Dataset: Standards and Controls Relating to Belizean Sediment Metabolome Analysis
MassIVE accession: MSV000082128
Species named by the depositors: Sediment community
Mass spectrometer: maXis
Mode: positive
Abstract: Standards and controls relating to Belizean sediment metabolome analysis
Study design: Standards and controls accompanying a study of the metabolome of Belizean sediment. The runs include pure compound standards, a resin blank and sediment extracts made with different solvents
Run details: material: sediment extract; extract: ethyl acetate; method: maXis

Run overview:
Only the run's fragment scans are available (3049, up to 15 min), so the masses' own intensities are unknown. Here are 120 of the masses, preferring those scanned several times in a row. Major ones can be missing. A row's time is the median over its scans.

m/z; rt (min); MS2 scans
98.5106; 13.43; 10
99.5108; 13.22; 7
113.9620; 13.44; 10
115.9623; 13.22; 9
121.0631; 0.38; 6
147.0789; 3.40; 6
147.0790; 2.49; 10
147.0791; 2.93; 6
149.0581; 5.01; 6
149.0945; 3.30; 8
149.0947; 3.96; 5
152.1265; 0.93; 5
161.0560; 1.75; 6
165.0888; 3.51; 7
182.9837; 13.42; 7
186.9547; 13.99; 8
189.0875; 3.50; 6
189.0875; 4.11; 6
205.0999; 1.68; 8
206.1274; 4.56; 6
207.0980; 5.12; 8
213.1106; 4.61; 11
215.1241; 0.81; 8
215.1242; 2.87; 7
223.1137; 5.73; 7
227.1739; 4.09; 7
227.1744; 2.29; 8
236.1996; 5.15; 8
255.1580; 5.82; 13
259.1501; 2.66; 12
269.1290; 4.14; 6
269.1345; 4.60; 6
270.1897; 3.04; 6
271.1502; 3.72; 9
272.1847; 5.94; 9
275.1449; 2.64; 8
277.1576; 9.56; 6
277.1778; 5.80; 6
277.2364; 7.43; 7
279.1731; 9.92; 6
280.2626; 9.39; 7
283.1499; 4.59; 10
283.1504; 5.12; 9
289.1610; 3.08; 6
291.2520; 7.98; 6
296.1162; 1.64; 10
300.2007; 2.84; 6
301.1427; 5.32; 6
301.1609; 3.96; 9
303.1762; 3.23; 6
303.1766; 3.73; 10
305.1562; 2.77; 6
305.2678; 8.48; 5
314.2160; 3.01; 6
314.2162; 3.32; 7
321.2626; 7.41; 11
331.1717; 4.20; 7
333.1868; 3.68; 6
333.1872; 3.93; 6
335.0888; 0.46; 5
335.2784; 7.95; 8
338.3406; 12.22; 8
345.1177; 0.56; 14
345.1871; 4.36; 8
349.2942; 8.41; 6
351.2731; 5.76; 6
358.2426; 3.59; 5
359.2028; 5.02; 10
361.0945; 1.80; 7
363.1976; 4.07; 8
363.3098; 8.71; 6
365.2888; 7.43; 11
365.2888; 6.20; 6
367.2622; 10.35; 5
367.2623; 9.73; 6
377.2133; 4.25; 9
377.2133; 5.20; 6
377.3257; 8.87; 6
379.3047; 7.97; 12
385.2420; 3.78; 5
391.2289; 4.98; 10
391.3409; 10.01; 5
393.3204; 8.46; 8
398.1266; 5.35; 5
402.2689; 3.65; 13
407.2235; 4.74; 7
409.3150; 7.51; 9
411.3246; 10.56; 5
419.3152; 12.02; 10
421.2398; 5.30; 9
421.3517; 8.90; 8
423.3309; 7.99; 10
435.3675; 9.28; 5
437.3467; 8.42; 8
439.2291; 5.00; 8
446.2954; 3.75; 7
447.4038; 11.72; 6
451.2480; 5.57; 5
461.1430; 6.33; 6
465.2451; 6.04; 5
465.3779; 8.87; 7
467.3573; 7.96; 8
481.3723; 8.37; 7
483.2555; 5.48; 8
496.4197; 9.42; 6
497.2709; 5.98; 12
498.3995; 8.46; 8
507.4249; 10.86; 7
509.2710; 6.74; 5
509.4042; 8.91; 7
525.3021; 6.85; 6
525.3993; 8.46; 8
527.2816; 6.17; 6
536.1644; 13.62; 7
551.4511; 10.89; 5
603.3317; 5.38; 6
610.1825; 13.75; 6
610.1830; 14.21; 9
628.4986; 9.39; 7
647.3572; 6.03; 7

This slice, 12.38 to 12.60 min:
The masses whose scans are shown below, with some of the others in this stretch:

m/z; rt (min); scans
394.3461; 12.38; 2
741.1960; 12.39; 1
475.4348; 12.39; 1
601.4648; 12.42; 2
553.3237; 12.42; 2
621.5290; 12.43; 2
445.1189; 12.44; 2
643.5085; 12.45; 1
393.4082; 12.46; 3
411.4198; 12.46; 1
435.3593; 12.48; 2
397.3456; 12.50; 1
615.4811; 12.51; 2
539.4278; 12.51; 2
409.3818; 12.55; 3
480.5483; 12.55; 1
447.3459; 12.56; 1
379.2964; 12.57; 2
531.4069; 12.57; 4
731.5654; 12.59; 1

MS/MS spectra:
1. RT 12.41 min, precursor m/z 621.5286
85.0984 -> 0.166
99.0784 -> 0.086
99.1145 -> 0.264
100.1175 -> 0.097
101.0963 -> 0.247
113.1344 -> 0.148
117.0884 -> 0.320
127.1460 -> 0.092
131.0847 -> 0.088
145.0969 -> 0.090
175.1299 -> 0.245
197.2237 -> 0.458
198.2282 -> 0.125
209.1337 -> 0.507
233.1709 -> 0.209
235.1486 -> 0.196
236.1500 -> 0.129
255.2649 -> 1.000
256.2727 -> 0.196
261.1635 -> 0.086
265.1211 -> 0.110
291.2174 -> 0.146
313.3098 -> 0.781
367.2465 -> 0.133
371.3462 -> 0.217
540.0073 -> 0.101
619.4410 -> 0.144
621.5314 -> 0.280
By mass alone: 131.0847 C10H11+.

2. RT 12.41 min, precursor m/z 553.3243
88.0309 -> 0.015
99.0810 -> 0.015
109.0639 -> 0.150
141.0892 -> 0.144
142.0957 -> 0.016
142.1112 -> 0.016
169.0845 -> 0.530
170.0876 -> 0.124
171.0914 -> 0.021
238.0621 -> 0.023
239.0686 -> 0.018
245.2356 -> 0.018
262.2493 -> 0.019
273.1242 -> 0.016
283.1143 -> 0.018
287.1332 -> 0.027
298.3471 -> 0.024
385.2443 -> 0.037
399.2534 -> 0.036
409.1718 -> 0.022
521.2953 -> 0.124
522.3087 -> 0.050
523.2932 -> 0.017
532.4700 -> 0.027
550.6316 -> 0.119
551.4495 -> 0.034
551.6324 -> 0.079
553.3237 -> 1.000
Neutral losses: CH4O to 521.2953. By mass alone: 109.0639 C7H9O+.

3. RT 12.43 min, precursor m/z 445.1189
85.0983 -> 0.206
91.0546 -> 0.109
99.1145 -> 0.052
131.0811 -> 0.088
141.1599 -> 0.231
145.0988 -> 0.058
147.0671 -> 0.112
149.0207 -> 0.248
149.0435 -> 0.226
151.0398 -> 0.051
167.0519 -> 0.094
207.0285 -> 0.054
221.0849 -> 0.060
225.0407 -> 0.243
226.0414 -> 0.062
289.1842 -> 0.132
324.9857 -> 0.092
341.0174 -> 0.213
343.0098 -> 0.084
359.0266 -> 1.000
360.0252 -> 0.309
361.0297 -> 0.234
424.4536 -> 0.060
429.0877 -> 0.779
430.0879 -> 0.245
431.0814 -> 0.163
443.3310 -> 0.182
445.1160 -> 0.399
Likely siloxane background ion. Confidence 0.95.

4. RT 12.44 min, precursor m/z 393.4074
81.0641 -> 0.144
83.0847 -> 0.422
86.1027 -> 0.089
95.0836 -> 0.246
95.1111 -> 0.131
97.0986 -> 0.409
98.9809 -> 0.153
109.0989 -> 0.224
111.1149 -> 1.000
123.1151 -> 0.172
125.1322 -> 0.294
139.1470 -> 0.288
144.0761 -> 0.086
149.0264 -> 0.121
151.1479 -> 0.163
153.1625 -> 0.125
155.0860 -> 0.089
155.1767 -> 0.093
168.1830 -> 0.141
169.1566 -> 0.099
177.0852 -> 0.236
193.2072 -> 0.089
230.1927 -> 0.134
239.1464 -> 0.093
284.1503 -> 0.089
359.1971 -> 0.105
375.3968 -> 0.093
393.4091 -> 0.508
By mass alone: 153.1625 C11H21+, 139.1470 C10H19+, 125.1322 C9H17+, 83.0847 C6H11+.

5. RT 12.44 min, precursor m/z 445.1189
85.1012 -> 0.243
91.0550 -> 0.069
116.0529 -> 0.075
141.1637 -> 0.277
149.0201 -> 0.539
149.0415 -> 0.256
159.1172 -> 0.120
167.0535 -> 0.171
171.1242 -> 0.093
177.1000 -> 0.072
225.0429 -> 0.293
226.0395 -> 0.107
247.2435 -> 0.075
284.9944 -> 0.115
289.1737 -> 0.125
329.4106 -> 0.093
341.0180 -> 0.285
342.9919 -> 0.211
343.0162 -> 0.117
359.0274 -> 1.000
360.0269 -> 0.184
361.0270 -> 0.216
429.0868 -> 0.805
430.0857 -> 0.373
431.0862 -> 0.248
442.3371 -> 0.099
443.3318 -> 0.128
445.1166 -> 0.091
Likely siloxane background ion. A better scan would help confirm this. Confidence 0.93.

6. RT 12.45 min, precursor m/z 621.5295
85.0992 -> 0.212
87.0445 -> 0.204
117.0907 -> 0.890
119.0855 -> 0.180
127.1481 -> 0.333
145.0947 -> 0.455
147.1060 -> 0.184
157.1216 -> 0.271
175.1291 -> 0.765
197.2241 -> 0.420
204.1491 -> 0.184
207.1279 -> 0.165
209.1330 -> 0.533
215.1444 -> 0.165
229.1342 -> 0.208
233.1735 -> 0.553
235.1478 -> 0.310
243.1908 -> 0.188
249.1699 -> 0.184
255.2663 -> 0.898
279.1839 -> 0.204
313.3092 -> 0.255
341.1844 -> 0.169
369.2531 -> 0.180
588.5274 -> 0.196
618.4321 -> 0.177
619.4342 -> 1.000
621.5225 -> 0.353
By mass alone: 157.1216 C9H17O2+, 117.0907 C6H13O2+.

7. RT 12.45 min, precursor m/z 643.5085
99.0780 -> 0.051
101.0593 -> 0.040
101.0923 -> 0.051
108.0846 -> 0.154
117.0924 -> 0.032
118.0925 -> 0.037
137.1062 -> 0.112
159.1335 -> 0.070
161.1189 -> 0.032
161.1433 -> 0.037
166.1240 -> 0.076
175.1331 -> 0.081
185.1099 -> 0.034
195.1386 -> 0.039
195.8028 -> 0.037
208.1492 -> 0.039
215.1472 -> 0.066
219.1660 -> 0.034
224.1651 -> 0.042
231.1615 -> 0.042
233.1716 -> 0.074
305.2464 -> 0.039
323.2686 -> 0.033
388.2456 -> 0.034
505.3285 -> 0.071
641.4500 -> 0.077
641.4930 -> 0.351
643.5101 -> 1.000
By mass alone: 137.1062 C8H13N2+, 101.0593 C5H9O2+.

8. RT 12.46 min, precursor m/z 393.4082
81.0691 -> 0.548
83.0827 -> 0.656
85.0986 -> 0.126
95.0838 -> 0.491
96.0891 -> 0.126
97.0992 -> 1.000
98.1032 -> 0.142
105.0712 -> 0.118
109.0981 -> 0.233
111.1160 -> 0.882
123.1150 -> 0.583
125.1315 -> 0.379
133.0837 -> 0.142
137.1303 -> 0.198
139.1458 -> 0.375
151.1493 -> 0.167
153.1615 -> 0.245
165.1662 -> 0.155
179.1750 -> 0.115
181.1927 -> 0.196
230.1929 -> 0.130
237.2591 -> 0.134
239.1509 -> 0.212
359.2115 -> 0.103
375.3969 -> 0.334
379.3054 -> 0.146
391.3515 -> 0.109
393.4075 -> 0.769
Neutral losses: H2O to 375.3969. By mass alone: 125.1315 C9H17+, 111.1160 C8H15+, 81.0691 C6H9+.

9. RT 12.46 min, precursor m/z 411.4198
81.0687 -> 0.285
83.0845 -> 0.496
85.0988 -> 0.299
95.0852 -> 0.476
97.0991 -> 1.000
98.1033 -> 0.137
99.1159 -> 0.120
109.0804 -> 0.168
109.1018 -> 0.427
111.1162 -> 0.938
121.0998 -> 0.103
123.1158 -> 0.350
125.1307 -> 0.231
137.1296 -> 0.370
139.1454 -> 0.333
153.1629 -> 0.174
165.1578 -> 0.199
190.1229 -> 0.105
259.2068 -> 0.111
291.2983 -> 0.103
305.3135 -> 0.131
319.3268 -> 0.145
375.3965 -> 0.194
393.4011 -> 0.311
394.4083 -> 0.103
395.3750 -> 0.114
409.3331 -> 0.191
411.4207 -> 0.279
Neutral losses: 2 H2O to 375.3965. By mass alone: 153.1629 C11H21+, 123.1158 C9H15+, 121.0998 C9H13+, 111.1162 C8H15+, 99.1159 C7H15+, 95.0852 C7H11+, 83.0845 C6H11+, 81.0687 C6H9+.

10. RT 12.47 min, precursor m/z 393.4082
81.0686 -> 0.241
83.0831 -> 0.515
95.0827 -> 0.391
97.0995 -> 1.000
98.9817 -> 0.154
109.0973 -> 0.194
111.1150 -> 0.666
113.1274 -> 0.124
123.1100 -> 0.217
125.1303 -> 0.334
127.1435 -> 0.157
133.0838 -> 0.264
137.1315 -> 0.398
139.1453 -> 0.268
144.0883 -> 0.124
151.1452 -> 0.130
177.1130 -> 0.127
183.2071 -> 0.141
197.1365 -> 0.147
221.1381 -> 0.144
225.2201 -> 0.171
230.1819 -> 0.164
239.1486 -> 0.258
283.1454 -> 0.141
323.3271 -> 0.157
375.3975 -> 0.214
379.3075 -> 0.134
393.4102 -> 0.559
By mass alone: 137.1315 C10H17+, 81.0686 C6H9+.

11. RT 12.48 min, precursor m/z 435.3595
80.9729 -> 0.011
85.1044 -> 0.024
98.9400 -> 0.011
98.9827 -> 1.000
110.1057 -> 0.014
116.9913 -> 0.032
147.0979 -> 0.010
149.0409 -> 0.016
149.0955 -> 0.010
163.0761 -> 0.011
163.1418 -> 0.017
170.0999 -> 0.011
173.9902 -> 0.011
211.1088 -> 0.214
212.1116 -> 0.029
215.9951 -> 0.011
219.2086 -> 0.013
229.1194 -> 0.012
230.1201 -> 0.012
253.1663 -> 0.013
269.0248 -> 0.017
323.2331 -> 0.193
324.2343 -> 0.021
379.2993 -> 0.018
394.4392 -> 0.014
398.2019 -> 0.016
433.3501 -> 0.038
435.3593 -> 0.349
[M+H]+ of C24H51O4P; best candidate, uncertain: Tris(2-ethylhexyl)phosphate, CCCCC(CC)COP(=O)(OCC(CC)CCCC)OCC(CC)CCCC. Confidence 0.55. Class: Organic phosphoric acids and derivatives.
Possible structures for C24H51O4P [M+H]+ (probability): Tris(2-ethylhexyl)phosphate, CCCCC(CC)COP(=O)(OCC(CC)CCCC)OCC(CC)CCCC (55%) | trioctyl phosphate, CCCCCCCCOP(=O)(OCCCCCCCC)OCCCCCCCC (8%) | trioctan-3-yl phosphate, CCCCCC(CC)OP(=O)(OC(CC)CCCCC)OC(CC)CCCCC (4%) | tris(5-methylheptyl) phosphate, CCC(C)CCCCOP(=O)(OCCCCC(C)CC)OCCCCC(C)CC (3%) | not listed (30%)
Peaks: 435.3593 C24H52O4P+ (precursor) | 323.2331 C16H36O4P+ | 211.1088 C8H20O4P+ | 98.9827 H4O4P+

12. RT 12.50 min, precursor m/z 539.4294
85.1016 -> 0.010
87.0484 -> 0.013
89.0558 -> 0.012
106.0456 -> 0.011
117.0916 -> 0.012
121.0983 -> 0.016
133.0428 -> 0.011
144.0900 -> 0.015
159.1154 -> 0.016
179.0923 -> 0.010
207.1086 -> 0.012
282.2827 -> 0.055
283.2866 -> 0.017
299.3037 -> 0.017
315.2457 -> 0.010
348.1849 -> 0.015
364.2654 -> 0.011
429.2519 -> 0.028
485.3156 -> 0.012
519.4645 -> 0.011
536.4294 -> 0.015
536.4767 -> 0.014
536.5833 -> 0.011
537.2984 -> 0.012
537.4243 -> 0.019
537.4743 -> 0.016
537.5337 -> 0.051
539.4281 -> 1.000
Best ion formula, uncertain: C32H59O6+. This spectrum alone may not be enough to confirm it.

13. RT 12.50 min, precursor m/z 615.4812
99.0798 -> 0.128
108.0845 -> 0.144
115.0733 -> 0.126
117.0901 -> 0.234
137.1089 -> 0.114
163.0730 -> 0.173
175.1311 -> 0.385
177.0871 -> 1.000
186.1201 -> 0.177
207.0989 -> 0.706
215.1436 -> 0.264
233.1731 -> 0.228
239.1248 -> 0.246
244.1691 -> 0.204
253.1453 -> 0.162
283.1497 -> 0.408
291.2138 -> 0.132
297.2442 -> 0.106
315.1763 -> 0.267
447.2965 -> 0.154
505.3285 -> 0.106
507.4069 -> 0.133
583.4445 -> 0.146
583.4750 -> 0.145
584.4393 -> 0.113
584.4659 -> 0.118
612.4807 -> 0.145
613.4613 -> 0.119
By mass alone: 117.0901 C6H13O2+, 99.0798 C6H11O+.

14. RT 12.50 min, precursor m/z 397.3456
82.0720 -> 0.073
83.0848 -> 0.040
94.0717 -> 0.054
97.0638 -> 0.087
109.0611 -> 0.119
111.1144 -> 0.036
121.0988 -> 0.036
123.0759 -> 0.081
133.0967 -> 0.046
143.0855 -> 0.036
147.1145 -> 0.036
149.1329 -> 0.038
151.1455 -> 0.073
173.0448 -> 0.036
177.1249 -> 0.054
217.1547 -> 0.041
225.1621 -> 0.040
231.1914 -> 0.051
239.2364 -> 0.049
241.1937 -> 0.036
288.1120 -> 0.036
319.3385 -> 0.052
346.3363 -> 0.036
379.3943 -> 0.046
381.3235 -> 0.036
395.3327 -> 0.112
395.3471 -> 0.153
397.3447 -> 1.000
Best ion formula, uncertain: C28H45O+.

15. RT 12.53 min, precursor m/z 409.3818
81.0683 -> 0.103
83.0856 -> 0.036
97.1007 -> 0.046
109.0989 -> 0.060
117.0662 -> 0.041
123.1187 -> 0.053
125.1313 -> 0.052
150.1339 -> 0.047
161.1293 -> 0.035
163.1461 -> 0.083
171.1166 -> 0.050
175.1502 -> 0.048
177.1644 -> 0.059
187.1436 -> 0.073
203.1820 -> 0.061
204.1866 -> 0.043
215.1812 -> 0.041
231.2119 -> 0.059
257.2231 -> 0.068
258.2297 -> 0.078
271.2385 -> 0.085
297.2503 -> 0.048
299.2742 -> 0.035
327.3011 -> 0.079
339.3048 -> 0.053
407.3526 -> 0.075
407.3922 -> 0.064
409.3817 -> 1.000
Best ion formula, uncertain: C30H49+.

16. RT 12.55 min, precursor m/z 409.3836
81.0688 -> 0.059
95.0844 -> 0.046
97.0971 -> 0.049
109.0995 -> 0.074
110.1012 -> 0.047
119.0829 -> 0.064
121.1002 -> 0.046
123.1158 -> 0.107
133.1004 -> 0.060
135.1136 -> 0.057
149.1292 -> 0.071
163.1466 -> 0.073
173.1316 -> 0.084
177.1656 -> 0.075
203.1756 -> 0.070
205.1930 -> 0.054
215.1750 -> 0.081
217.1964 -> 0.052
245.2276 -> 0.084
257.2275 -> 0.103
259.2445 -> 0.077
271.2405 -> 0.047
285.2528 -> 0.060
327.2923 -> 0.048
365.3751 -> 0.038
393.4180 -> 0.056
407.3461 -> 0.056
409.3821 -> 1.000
Possibly a dimer of the ion at 205.1930. By mass alone: 173.1316 C13H17+, 163.1466 C12H19+, 133.1004 C10H13+, 123.1158 C9H15+, 121.1002 C9H13+, 95.0844 C7H11+, 81.0688 C6H9+.

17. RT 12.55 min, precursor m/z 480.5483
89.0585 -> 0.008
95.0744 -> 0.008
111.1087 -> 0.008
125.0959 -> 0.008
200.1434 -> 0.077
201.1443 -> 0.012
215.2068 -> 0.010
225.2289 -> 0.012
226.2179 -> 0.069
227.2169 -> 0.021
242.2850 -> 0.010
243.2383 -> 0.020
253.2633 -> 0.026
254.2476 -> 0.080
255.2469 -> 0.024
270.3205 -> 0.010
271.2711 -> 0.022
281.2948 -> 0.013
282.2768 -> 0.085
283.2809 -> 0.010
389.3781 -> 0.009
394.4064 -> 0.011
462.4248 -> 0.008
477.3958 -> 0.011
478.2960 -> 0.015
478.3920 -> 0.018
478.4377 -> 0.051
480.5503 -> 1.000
By mass alone: 125.0959 C8H13O+, 89.0585 C4H9O2+.

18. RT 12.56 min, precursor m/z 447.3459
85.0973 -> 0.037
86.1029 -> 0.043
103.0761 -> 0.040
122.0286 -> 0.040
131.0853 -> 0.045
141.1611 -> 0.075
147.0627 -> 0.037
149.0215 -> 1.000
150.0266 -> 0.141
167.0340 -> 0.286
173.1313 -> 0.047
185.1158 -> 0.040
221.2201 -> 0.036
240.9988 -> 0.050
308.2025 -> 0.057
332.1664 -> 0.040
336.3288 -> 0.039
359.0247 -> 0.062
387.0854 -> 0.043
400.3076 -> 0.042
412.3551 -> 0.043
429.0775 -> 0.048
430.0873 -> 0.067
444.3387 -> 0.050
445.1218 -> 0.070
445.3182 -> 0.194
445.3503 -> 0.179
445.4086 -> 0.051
C28H47O4+; most likely C28H46O4 as [M+H]+. No structure assigned. Confidence 0.90. Class: Benzene and substituted derivatives.
Possible structures for C28H46O4 [M+H]+ (probability): bis(2-propylheptyl) benzene-1,2-dicarboxylate, CCCCCC(CCC)COC(=O)c1ccccc1C(=O)OCC(CCC)CCCCC (7%) | Didecyl phthalate, CCCCCCCCCCOC(=O)c1ccccc1C(=O)OCCCCCCCCCC (5%) | not listed (88%)
Peaks: 185.1158 C10H17O3+ | 173.1313 C13H17+ | 149.0215 C8H5O3+ | 131.0853 C10H11+

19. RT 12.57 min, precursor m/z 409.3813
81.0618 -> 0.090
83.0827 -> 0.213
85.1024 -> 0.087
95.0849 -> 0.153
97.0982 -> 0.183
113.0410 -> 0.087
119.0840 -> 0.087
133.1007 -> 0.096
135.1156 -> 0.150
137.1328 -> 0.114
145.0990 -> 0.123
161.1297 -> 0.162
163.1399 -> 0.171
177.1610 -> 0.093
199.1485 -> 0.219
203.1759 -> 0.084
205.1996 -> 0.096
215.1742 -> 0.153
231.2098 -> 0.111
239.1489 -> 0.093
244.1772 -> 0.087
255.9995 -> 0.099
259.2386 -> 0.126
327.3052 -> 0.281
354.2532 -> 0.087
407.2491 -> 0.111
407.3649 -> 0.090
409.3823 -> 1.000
By mass alone: 135.1156 C10H15+, 133.1007 C10H13+, 119.0840 C9H11+, 95.0849 C7H11+.

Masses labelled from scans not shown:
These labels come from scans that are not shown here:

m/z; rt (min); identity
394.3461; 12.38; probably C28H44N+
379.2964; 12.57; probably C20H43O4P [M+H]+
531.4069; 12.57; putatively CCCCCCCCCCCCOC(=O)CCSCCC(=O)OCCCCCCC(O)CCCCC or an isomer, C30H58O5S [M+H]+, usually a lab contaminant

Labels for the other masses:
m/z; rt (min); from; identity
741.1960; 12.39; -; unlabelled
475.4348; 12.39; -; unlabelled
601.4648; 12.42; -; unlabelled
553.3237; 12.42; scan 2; unlabelled
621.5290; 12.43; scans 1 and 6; unlabelled
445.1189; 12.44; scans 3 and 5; probably a siloxane background ion
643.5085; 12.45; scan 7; unlabelled
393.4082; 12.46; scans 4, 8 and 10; unlabelled
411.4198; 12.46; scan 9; unlabelled
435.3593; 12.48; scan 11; tentatively Tris(2-ethylhexyl)phosphate, C24H51O4P [M+H]+, usually a lab contaminant
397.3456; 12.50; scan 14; tentatively C28H45O+
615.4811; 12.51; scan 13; unlabelled
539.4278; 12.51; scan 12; tentatively C32H59O6+
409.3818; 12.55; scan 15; tentatively C30H49+
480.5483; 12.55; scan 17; unlabelled
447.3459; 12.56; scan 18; probably C28H46O4 [M+H]+
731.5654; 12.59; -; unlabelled